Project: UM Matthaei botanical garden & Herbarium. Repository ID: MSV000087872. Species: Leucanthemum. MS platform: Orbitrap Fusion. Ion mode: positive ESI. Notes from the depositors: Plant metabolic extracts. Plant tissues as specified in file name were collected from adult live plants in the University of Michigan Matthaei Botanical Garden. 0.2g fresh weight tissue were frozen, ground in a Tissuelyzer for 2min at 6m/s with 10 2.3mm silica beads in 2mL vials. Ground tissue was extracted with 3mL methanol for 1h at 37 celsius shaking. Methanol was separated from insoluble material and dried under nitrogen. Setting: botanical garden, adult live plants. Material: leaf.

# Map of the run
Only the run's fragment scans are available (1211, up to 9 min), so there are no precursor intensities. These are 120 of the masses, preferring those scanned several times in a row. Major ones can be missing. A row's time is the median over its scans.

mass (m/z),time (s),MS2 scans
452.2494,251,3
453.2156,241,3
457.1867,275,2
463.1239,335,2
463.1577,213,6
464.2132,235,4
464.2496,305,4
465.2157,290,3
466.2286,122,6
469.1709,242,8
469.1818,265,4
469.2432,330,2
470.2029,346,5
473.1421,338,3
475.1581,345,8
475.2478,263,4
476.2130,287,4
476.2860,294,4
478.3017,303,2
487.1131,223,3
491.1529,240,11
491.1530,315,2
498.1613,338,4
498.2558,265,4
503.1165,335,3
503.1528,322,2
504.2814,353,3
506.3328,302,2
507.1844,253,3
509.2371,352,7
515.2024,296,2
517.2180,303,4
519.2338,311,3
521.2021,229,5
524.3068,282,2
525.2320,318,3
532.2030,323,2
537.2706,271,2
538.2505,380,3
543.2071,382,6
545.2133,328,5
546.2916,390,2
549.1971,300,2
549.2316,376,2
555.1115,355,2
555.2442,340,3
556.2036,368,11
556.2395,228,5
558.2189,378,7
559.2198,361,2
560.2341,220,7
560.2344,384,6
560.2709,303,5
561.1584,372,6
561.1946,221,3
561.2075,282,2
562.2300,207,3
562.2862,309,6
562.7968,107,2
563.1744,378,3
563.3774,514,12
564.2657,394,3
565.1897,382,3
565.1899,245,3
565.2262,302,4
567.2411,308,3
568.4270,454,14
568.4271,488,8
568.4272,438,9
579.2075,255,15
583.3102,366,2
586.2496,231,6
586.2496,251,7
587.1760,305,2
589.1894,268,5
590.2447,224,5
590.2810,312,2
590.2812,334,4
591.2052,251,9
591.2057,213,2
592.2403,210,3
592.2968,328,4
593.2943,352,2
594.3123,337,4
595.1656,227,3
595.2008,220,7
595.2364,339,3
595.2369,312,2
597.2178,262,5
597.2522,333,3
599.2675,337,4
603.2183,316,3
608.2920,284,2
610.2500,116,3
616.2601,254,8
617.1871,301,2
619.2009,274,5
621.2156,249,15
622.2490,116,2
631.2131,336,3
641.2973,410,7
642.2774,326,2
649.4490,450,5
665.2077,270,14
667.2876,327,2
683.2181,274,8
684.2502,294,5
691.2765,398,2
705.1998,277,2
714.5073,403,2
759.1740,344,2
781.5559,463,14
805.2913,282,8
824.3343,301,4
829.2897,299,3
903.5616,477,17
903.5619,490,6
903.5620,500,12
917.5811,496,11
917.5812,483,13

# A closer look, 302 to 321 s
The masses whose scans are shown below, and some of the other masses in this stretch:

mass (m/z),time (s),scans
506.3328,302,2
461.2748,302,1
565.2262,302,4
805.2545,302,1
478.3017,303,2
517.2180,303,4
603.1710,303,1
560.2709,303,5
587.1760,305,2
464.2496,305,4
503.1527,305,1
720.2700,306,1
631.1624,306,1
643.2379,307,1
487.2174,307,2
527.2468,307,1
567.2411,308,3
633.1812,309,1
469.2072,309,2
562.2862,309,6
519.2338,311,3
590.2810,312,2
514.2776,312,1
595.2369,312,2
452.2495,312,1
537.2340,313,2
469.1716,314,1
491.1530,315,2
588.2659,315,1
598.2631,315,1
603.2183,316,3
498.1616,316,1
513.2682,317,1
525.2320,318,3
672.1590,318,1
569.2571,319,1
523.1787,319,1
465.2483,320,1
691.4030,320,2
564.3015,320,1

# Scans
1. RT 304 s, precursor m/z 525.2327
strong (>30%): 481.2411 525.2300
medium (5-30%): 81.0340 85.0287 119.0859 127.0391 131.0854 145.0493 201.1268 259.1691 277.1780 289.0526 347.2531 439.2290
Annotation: Ion C24H38NaO11+, likely [M+Na]+ of C24H38O11; structure open. A better scan would help confirm this. Confidence 0.87.
Peak assignments: 81.0340 C5H5O+; 85.0287 C4H5O2+; 119.0859 C9H11+; 127.0391 C6H7O3+; 131.0854 C10H11+; 145.0493 C6H9O4+; 201.1268 C14H17O+; 259.1691 C17H23O2+; 277.1780 C15H26NaO3+; 289.0526 C9H14NaO9+; 439.2290 C21H36NaO8+; 481.2411 C23H38NaO9+; 525.2300 C24H38NaO11+ precursor

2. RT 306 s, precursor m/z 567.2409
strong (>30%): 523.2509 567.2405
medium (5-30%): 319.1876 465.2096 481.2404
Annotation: Ion C26H40NaO12+, likely [M+Na]+ of C26H40O12; structure open. Confidence 0.98.
Peak assignments: 319.1876 C17H28NaO4+; 465.2096 C22H34NaO9+; 481.2404 C23H38NaO9+; 523.2509 C25H40NaO10+; 567.2405 C26H40NaO12+ precursor

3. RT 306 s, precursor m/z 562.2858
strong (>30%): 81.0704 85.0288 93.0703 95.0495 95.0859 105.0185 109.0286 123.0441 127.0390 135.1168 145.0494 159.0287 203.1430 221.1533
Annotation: Comes out with scan 2, and together they fit one molecule, C26H40O12, as [M+Na]+ there and [M+NH4]+ here. The ion is then C26H44NO12+.
Peak assignments: 81.0704 C6H9+; 85.0288 C4H5O2+; 93.0703 C7H9+; 95.0495 C6H7O+; 95.0859 C7H11+; 105.0185 C3H5O4+; 109.0286 C6H5O2+; 123.0441 C7H7O2+; 127.0390 C6H7O3+; 135.1168 C10H15+; 145.0494 C6H9O4+; 159.0287 C6H7O5+; 203.1430 C14H19O+; 221.1533 C14H21O2+

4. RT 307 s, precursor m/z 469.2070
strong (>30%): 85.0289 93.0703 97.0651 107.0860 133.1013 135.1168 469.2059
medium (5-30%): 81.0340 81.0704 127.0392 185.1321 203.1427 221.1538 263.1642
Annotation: Ion formula probably C23H33O10+. A better scan would help confirm this. Confidence 0.86.
Peak assignments: 81.0340 C5H5O+; 81.0704 C6H9+; 85.0289 C4H5O2+; 93.0703 C7H9+; 97.0651 C6H9O+; 107.0860 C8H11+; 127.0392 C6H7O3+; 133.1013 C10H13+; 135.1168 C10H15+; 185.1321 C14H17+; 203.1427 C14H19O+; 221.1538 C14H21O2+; 263.1642 C16H23O3+; 469.2059 C23H33O10+ precursor

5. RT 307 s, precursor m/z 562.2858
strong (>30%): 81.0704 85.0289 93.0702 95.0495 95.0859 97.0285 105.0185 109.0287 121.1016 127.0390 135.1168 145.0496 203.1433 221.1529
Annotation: Comes out with scan 2, and together they fit one molecule, C26H40O12, as [M+Na]+ there and [M+NH4]+ here. So this ion is probably C26H44NO12+.
Peak assignments: 81.0704 C6H9+; 85.0289 C4H5O2+; 93.0702 C7H9+; 95.0495 C6H7O+; 95.0859 C7H11+; 97.0285 C5H5O2+; 105.0185 C3H5O4+; 109.0287 C6H5O2+; 121.1016 C9H13+; 127.0390 C6H7O3+; 135.1168 C10H15+; 145.0496 C6H9O4+; 203.1433 C14H19O+; 221.1529 C14H21O2+

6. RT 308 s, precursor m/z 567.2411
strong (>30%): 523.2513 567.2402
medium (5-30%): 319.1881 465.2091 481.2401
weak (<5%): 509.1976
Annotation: Ion C26H40NaO12+, likely [M+Na]+ of C26H40O12; structure open. Confidence 0.98.
Peak assignments: 319.1881 C17H28NaO4+; 465.2091 C22H34NaO9+; 481.2401 C23H38NaO9+; 509.1976 C23H34NaO11+; 523.2513 C25H40NaO10+; 567.2402 C26H40NaO12+ precursor

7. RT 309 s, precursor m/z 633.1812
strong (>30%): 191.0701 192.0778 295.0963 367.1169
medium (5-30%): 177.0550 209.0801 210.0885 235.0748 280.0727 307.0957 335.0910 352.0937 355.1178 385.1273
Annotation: Ion formula probably C30H33O15+. Confidence 0.63.
Peak assignments: 177.0550 C10H9O3+; 191.0701 C11H11O3+; 192.0778 C11H12O3+•; 209.0801 C11H13O4+; 235.0748 C16H11O2+; 280.0727 C17H12O4+•; 295.0963 C18H15O4+; 307.0957 C19H15O4+; 335.0910 C20H15O5+; 355.1178 C20H19O6+; 367.1169 C21H19O6+; 385.1273 C21H21O7+

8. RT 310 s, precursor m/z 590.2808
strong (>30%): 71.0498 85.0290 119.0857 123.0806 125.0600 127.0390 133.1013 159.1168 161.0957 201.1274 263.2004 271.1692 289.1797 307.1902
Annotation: Ion C27H44NO13+, likely [M+NH4]+ of C27H40O13; structure open. Confidence 0.92.
Peak assignments: 71.0498 C4H7O+; 85.0290 C4H5O2+; 119.0857 C9H11+; 123.0806 C8H11O+; 125.0600 C7H9O2+; 127.0390 C6H7O3+; 133.1013 C10H13+; 159.1168 C12H15+; 161.0957 C11H13O+; 201.1274 C14H17O+; 263.2004 C17H27O2+; 271.1692 C18H23O2+; 289.1797 C18H25O3+; 307.1902 C18H27O4+

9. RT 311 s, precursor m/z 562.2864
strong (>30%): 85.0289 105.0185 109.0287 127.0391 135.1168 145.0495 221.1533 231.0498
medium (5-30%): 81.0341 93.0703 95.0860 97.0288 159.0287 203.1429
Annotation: Elutes with scan 2, and together they fit one molecule, C26H40O12, as [M+Na]+ there and [M+NH4]+ here. The ion is then C26H44NO12+.
Peak assignments: 81.0341 C5H5O+; 85.0289 C4H5O2+; 93.0703 C7H9+; 95.0860 C7H11+; 97.0288 C5H5O2+; 105.0185 C3H5O4+; 109.0287 C6H5O2+; 127.0391 C6H7O3+; 135.1168 C10H15+; 145.0495 C6H9O4+; 159.0287 C6H7O5+; 203.1429 C14H19O+; 221.1533 C14H21O2+; 231.0498 C9H11O7+

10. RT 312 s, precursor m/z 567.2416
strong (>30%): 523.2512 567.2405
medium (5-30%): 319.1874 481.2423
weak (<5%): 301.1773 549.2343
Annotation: Ion C26H40NaO12+, likely [M+Na]+ of C26H40O12; structure open. Confidence 0.96.
Peak assignments: 301.1773 C17H26NaO3+; 319.1874 C17H28NaO4+; 481.2423 C23H38NaO9+; 523.2512 C25H40NaO10+; 567.2405 C26H40NaO12+ precursor

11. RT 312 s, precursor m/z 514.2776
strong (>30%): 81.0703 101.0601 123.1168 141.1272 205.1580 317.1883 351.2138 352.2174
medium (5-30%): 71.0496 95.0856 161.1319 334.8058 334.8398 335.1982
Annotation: By mass alone: 161.1319 C12H17+, 123.1168 C9H15+, 101.0601 C5H9O2+, 95.0856 C7H11+, 81.0703 C6H9+, 71.0496 C4H7O+. Formula candidates: C27H41NNaO7+ 0.18.

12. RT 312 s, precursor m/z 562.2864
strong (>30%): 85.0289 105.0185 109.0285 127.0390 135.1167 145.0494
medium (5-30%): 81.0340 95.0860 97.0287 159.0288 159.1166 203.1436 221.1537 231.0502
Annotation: Comes out with scan 2, and together they fit one molecule, C26H40O12, as [M+Na]+ there and [M+NH4]+ here. So this ion is probably C26H44NO12+.
Peak assignments: 81.0340 C5H5O+; 85.0289 C4H5O2+; 95.0860 C7H11+; 97.0287 C5H5O2+; 105.0185 C3H5O4+; 109.0285 C6H5O2+; 127.0390 C6H7O3+; 135.1167 C10H15+; 145.0494 C6H9O4+; 159.0288 C6H7O5+; 159.1166 C12H15+; 203.1436 C14H19O+; 221.1537 C14H21O2+; 231.0502 C9H11O7+

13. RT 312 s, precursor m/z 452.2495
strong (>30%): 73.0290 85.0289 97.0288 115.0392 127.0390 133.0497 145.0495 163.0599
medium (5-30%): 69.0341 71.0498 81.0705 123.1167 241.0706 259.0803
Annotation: Ion C20H38NO10+, likely [M+NH4]+ of C20H34O10; structure open. Confidence 1.00.
Peak assignments: 69.0341 C4H5O+; 71.0498 C4H7O+; 73.0290 C3H5O2+; 81.0705 C6H9+; 85.0289 C4H5O2+; 97.0288 C5H5O2+; 115.0392 C5H7O3+; 123.1167 C9H15+; 127.0390 C6H7O3+; 133.0497 C5H9O4+; 145.0495 C6H9O4+; 163.0599 C6H11O5+; 241.0706 C11H13O6+

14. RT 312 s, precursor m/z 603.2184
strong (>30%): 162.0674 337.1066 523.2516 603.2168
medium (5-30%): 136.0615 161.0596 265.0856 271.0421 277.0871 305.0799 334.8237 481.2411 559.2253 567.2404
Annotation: Losses from the precursor: HCl to 567.2404, HPO3 to 523.2516.

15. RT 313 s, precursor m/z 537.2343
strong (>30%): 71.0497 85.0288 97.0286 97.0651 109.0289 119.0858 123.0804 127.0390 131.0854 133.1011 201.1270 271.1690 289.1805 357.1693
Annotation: Ion formula probably C27H37O11+. Confidence 0.86.
Peak assignments: 71.0497 C4H7O+; 85.0288 C4H5O2+; 97.0286 C5H5O2+; 97.0651 C6H9O+; 109.0289 C6H5O2+; 119.0858 C9H11+; 123.0804 C8H11O+; 127.0390 C6H7O3+; 131.0854 C10H11+; 133.1011 C10H13+; 201.1270 C14H17O+; 271.1690 C18H23O2+; 289.1805 C18H25O3+; 357.1693 C21H25O5+

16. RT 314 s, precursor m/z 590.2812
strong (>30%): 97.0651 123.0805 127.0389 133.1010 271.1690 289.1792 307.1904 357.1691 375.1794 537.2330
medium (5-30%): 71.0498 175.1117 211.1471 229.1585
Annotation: Ion C27H44NO13+, likely [M+NH4]+ of C27H40O13; structure open. A better scan would help confirm this. Confidence 0.86.
Peak assignments: 71.0498 C4H7O+; 97.0651 C6H9O+; 123.0805 C8H11O+; 127.0389 C6H7O3+; 133.1010 C10H13+; 175.1117 C12H15O+; 229.1585 C16H21O+; 271.1690 C18H23O2+; 289.1792 C18H25O3+; 307.1904 C18H27O4+; 537.2330 C27H37O11+

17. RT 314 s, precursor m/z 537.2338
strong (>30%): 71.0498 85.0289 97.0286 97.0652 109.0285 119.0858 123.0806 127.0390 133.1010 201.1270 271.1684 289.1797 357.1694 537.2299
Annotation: Losses from the precursor: C6H12O6 to 357.1694. Formula candidates: C27H37O11+ 0.80. Top candidate: [M+H]+ of C27H36O11. Under C27H37O11+: fragment formulas: 357.1694 C21H25O5+, 289.1797 C18H25O3+, 271.1684 C18H23O2+, 201.1270 C14H17O+, 133.1010 C10H13+, 127.0390 C6H7O3+, 123.0806 C8H11O+, 119.0858 C9H11+, 109.0285 C6H5O2+, 97.0652 C6H9O+, 97.0286 C5H5O2+, 85.0289 C4H5O2+, 71.0498 C4H7O+.

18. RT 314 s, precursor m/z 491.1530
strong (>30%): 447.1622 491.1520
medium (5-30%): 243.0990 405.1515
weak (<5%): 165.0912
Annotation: Ion C22H28NaO11+, likely [M+Na]+ of C22H28O11; structure open. Confidence 0.97.
Peak assignments: 165.0912 C10H13O2+; 243.0990 C13H16NaO3+; 405.1515 C19H26NaO8+; 447.1622 C21H28NaO9+; 491.1520 C22H28NaO11+ precursor

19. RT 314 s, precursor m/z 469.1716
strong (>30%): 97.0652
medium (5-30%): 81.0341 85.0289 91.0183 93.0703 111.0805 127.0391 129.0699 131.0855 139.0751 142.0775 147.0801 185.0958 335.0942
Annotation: Comes out with scan 18, and the two masses fit one molecule, C22H28O11, as [M+Na]+ there and [M+H]+ here. The ion is then C22H29O11+.
Peak assignments: 81.0341 C5H5O+; 85.0289 C4H5O2+; 93.0703 C7H9+; 97.0652 C6H9O+; 111.0805 C7H11O+; 127.0391 C6H7O3+; 129.0699 C10H9+; 131.0855 C10H11+; 139.0751 C8H11O2+; 142.0775 C11H10+•; 147.0801 C10H11O+; 185.0958 C13H13O+

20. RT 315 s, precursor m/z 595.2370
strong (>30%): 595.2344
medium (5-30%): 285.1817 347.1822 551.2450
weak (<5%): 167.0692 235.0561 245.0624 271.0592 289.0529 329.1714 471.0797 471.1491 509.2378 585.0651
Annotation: Elutes with scan 8, and the two masses fit one molecule, C27H40O13, as [M+NH4]+ there and [M+Na]+ here. So this ion is probably C27H40NaO13+.
Peak assignments: 245.0624 C8H14NaO7+; 285.1817 C17H26NaO2+; 289.0529 C9H14NaO9+; 329.1714 C18H26NaO4+; 347.1822 C18H28NaO5+; 551.2450 C26H40NaO11+; 595.2344 C27H40NaO13+ precursor

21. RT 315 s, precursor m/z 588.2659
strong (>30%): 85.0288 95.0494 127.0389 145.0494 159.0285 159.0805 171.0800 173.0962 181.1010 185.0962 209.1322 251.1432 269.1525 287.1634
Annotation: Ion formula probably C27H42NO13+. Confidence 0.61.
Peak assignments: 85.0288 C4H5O2+; 95.0494 C6H7O+; 127.0389 C6H7O3+; 145.0494 C6H9O4+; 159.0285 C6H7O5+; 159.0805 C11H11O+; 171.0800 C12H11O+; 173.0962 C12H13O+; 181.1010 C14H13+; 185.0962 C13H13O+; 209.1322 C16H17+; 251.1432 C18H19O+; 269.1525 C18H21O2+; 287.1634 C18H23O3+

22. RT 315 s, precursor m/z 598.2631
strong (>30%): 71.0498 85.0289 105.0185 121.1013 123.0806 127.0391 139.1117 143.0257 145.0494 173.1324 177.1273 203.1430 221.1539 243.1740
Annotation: By mass alone: 173.1324 C13H17+, 127.0391 C6H7O3+, 123.0806 C8H11O+, 121.1013 C9H13+, 105.0185 C3H5O4+, 85.0289 C4H5O2+, 71.0498 C4H7O+. Formula candidates: C25H45NO13P+ 0.23.

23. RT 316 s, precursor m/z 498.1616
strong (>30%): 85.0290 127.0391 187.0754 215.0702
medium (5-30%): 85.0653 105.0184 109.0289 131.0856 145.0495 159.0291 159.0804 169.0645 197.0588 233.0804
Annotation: Ion C22H28NO12+, likely [M+NH4]+ of C22H24O12; structure open. Confidence 0.97.
Peak assignments: 85.0290 C4H5O2+; 85.0653 C5H9O+; 105.0184 C3H5O4+; 109.0289 C6H5O2+; 127.0391 C6H7O3+; 131.0856 C10H11+; 145.0495 C6H9O4+; 159.0291 C6H7O5+; 159.0804 C11H11O+; 169.0645 C12H9O+; 187.0754 C12H11O2+; 215.0702 C13H11O3+; 233.0804 C13H13O4+

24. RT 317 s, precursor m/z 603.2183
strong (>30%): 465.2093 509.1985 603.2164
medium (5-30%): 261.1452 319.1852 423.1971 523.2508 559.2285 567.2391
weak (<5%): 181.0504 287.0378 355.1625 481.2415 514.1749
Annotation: Losses from the precursor: CO2 to 559.2285.

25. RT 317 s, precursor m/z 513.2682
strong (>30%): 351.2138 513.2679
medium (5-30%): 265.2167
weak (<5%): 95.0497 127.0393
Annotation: Ion formula probably C26H41O10+. Another ion of the same compound would help confirm this.

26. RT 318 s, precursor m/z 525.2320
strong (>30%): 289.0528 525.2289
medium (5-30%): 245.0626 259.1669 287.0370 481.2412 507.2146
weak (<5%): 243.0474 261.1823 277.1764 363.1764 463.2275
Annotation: Ion C24H38NaO11+, likely [M+Na]+ of C24H38O11; structure open. Confidence 0.93.
Peak assignments: 243.0474 C8H12NaO7+; 245.0626 C8H14NaO7+; 259.1669 C15H24NaO2+; 261.1823 C15H26NaO2+; 277.1764 C15H26NaO3+; 287.0370 C9H12NaO9+; 289.0528 C9H14NaO9+; 363.1764 C18H28NaO6+; 481.2412 C23H38NaO9+; 525.2289 C24H38NaO11+ precursor

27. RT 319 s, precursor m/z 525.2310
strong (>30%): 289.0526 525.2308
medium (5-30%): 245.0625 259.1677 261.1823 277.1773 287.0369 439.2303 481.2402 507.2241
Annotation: Ion C24H38NaO11+, likely [M+Na]+ of C24H38O11; structure open. Confidence 0.95.
Peak assignments: 245.0625 C8H14NaO7+; 259.1677 C15H24NaO2+; 261.1823 C15H26NaO2+; 277.1773 C15H26NaO3+; 287.0369 C9H12NaO9+; 289.0526 C9H14NaO9+; 439.2303 C21H36NaO8+; 481.2402 C23H38NaO9+; 525.2308 C24H38NaO11+ precursor

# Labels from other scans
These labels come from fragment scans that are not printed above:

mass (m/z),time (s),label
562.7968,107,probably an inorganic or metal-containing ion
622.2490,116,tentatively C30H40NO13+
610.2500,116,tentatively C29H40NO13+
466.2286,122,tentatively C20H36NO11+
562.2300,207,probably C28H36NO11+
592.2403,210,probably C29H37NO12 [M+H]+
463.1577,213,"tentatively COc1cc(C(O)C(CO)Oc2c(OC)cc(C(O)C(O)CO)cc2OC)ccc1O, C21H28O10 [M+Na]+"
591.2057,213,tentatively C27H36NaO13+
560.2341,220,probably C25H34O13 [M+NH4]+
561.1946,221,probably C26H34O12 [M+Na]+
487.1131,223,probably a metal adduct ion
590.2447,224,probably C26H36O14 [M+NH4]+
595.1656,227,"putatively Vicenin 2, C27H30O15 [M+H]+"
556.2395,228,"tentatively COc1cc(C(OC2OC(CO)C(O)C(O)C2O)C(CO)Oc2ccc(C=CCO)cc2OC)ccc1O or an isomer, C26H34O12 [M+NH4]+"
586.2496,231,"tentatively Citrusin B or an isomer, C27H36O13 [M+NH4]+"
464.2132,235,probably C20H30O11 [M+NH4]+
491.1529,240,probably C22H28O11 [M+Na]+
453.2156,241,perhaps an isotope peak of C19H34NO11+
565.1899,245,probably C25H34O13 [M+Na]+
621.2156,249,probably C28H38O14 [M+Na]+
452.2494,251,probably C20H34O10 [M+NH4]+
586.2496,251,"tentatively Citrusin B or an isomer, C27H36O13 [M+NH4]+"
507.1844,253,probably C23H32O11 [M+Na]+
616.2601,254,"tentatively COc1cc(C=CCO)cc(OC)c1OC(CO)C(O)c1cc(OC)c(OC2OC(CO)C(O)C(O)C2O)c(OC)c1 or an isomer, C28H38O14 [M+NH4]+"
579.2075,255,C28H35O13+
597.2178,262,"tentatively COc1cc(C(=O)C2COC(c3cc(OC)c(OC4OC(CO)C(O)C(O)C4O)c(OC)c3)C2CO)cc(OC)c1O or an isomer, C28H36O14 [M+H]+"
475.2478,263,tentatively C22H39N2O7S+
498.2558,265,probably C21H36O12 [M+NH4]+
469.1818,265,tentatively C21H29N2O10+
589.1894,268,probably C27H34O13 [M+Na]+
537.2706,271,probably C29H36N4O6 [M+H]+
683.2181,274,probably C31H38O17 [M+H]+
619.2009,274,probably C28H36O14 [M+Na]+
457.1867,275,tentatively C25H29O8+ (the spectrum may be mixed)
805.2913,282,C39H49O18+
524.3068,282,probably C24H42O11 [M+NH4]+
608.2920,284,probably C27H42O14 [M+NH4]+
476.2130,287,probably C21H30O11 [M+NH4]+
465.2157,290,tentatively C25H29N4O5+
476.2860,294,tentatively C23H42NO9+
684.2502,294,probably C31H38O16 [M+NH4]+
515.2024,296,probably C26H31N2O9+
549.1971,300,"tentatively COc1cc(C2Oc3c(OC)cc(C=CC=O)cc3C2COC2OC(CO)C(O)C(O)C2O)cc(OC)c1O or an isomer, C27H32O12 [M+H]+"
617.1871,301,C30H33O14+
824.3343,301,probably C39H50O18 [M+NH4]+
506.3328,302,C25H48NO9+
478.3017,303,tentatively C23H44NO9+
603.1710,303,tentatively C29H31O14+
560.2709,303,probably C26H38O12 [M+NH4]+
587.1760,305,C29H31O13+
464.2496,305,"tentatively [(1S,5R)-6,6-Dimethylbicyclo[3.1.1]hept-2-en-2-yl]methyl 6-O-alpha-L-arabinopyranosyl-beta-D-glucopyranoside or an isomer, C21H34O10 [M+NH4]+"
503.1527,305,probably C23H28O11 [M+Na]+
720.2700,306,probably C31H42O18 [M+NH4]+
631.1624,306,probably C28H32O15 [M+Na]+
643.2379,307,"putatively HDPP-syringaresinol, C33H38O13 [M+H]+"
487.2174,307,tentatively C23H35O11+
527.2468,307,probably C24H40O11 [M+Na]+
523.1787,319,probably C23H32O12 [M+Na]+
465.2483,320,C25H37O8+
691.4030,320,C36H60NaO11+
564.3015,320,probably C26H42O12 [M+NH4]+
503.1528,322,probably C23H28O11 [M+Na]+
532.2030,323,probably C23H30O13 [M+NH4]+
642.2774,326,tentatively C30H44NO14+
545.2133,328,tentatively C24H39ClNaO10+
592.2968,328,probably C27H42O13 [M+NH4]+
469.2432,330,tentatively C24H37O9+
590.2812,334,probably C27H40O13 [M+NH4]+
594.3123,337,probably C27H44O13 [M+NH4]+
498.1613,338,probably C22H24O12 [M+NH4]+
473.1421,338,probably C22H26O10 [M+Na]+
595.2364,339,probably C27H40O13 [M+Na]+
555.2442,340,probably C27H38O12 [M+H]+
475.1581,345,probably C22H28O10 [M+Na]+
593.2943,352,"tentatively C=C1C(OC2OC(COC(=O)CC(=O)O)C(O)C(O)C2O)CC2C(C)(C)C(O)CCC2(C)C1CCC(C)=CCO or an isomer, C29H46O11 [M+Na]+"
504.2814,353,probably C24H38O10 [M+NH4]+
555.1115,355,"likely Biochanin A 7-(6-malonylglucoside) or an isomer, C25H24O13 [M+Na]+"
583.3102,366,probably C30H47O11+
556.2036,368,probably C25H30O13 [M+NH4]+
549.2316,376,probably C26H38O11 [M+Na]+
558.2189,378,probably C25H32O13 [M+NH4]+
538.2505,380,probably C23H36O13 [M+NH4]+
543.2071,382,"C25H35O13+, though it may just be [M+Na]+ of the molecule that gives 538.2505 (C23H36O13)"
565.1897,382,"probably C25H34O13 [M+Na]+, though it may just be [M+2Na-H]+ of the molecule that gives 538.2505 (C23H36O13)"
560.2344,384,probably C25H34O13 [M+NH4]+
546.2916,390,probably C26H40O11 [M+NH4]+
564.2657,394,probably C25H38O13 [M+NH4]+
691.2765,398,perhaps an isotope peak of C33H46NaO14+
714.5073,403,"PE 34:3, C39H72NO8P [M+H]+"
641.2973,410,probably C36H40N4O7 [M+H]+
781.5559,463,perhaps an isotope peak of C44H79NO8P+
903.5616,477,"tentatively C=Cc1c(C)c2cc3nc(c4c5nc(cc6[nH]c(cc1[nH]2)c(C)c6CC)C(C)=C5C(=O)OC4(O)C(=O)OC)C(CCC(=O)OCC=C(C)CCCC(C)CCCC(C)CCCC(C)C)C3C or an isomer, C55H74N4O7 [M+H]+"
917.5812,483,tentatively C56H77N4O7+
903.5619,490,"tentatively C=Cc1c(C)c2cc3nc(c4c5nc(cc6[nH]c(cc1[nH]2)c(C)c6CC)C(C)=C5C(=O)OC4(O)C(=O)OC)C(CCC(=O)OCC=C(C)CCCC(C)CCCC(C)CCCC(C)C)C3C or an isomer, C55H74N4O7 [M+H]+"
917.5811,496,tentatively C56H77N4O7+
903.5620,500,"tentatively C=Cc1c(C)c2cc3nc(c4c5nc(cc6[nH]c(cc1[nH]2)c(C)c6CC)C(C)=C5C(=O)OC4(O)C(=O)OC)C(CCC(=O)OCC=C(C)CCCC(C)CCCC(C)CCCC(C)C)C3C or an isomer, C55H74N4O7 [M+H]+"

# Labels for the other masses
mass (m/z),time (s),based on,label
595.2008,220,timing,probably [M+Na]+ of the molecule that gives 590.2447 (C26H36O14)
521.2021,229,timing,probably [M+H-H2O]+ of the molecule that gives 556.2395 (C26H34O12)
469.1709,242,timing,probably [M+H]+ of the molecule that gives 491.1529 (C22H28O11)
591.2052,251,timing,probably [M+Na]+ of the molecule that gives 586.2496 (tentatively Citrusin B or an isomer)
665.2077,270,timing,probably [M+H-H2O]+ of the molecule that gives 683.2181 (C31H38O17)
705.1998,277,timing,probably [M+Na]+ of the molecule that gives 683.2181 (C31H38O17)
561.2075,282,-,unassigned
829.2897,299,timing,probably [M+Na]+ of the molecule that gives 824.3343 (C39H50O18)
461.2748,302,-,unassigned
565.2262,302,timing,probably [M+Na]+ of the molecule that gives 560.2709 (C26H38O12)
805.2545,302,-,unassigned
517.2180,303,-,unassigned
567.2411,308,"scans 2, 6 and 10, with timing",probably [M+Na]+ of the molecule that gives 562.2862 (C26H40O12)
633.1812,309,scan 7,tentatively C30H33O15+
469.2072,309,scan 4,tentatively C23H33O10+
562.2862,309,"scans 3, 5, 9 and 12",probably C26H40O12 [M+NH4]+
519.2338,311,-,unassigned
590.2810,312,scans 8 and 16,probably C27H40O13 [M+NH4]+
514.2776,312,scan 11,unassigned
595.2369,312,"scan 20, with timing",probably [M+Na]+ of the molecule that gives 590.2810 (C27H40O13)
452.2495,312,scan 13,probably C20H34O10 [M+NH4]+
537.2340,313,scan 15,tentatively C27H37O11+
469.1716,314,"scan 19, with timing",probably [M+H]+ of the molecule that gives 491.1530 (C22H28O11)
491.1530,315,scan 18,probably C22H28O11 [M+Na]+
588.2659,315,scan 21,tentatively C27H42NO13+
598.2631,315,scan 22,unassigned
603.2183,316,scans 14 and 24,unassigned
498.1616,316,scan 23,probably C22H24O12 [M+NH4]+
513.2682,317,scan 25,tentatively C26H41O10+
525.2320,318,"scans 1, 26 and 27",probably C24H38O11 [M+Na]+
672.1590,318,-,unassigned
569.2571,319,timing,probably [M+Na]+ of the molecule that gives 564.3015 (C26H42O12)
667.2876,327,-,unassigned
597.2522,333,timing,probably [M+Na]+ of the molecule that gives 592.2968 (C27H42O13)
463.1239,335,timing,probably [M+H-H2O]+ of the molecule that gives 498.1613 (C22H24O12)
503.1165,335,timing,probably [M+Na]+ of the molecule that gives 498.1613 (C22H24O12)
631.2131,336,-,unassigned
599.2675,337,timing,probably [M+Na]+ of the molecule that gives 594.3123 (C27H44O13)
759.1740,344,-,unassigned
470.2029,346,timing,probably [M+NH4]+ of the molecule that gives 475.1581 (C22H28O10)
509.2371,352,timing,probably [M+Na]+ of the molecule that gives 504.2814 (C24H38O10)
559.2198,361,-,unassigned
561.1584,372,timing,probably [M+Na]+ of the molecule that gives 556.2036 (C25H30O13)
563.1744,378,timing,probably [M+Na]+ of the molecule that gives 558.2189 (C25H32O13)
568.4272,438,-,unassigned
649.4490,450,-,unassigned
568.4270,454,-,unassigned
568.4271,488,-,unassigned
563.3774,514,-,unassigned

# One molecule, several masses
- At 224 s, 2 masses probably come from one molecule, C26H36O14: 590.2447 [M+NH4]+ and 595.2008 [M+Na]+.
- At 228 s, 2 masses probably come from one molecule, tentatively COc1cc(C(OC2OC(CO)C(O)C(O)C2O)C(CO)Oc2ccc(C=CCO)cc2OC)ccc1O or an isomer (C26H34O12): 556.2395 [M+NH4]+ and 521.2021 [M+H-H2O]+.
- At 240 s, 2 masses probably come from one molecule, C22H28O11: 491.1529 [M+Na]+ and 469.1709 [M+H]+.
- At 251 s, 2 masses probably come from one molecule, tentatively Citrusin B or an isomer (C27H36O13): 586.2496 [M+NH4]+ and 591.2052 [M+Na]+.
- At 274 s, 3 masses probably come from one molecule, C31H38O17: 683.2181 [M+H]+, 705.1998 [M+Na]+ and 665.2077 [M+H-H2O]+.
- At 301 s, 2 masses probably come from one molecule, C39H50O18: 824.3343 [M+NH4]+ and 829.2897 [M+Na]+.
- At 303 s, 2 masses probably come from one molecule, C26H38O12: 560.2709 [M+NH4]+ and 565.2262 [M+Na]+.
- At 309 s, 2 masses probably come from one molecule, C26H40O12: 562.2862 [M+NH4]+ and 567.2411 [M+Na]+.
- At 312 s, 2 masses probably come from one molecule, C27H40O13: 590.2810 [M+NH4]+ and 595.2369 [M+Na]+.
- At 315 s, 2 masses probably come from one molecule, C22H28O11: 491.1530 [M+Na]+ and 469.1716 [M+H]+.
- At 320 s, 2 masses probably come from one molecule, C26H42O12: 564.3015 [M+NH4]+ and 569.2571 [M+Na]+.
- At 328 s, 2 masses probably come from one molecule, C27H42O13: 592.2968 [M+NH4]+ and 597.2522 [M+Na]+.
- At 337 s, 2 masses probably come from one molecule, C27H44O13: 594.3123 [M+NH4]+ and 599.2675 [M+Na]+.
- At 338 s, 3 masses probably come from one molecule, C22H24O12: 498.1613 [M+NH4]+, 503.1165 [M+Na]+ and 463.1239 [M+H-H2O]+.
- At 345 s, 2 masses probably come from one molecule, C22H28O10: 475.1581 [M+Na]+ and 470.2029 [M+NH4]+.
- At 353 s, 2 masses probably come from one molecule, C24H38O10: 504.2814 [M+NH4]+ and 509.2371 [M+Na]+.
- At 368 s, 2 masses probably come from one molecule, C25H30O13: 556.2036 [M+NH4]+ and 561.1584 [M+Na]+.
- At 378 s, 2 masses probably come from one molecule, C25H32O13: 558.2189 [M+NH4]+ and 563.1744 [M+Na]+.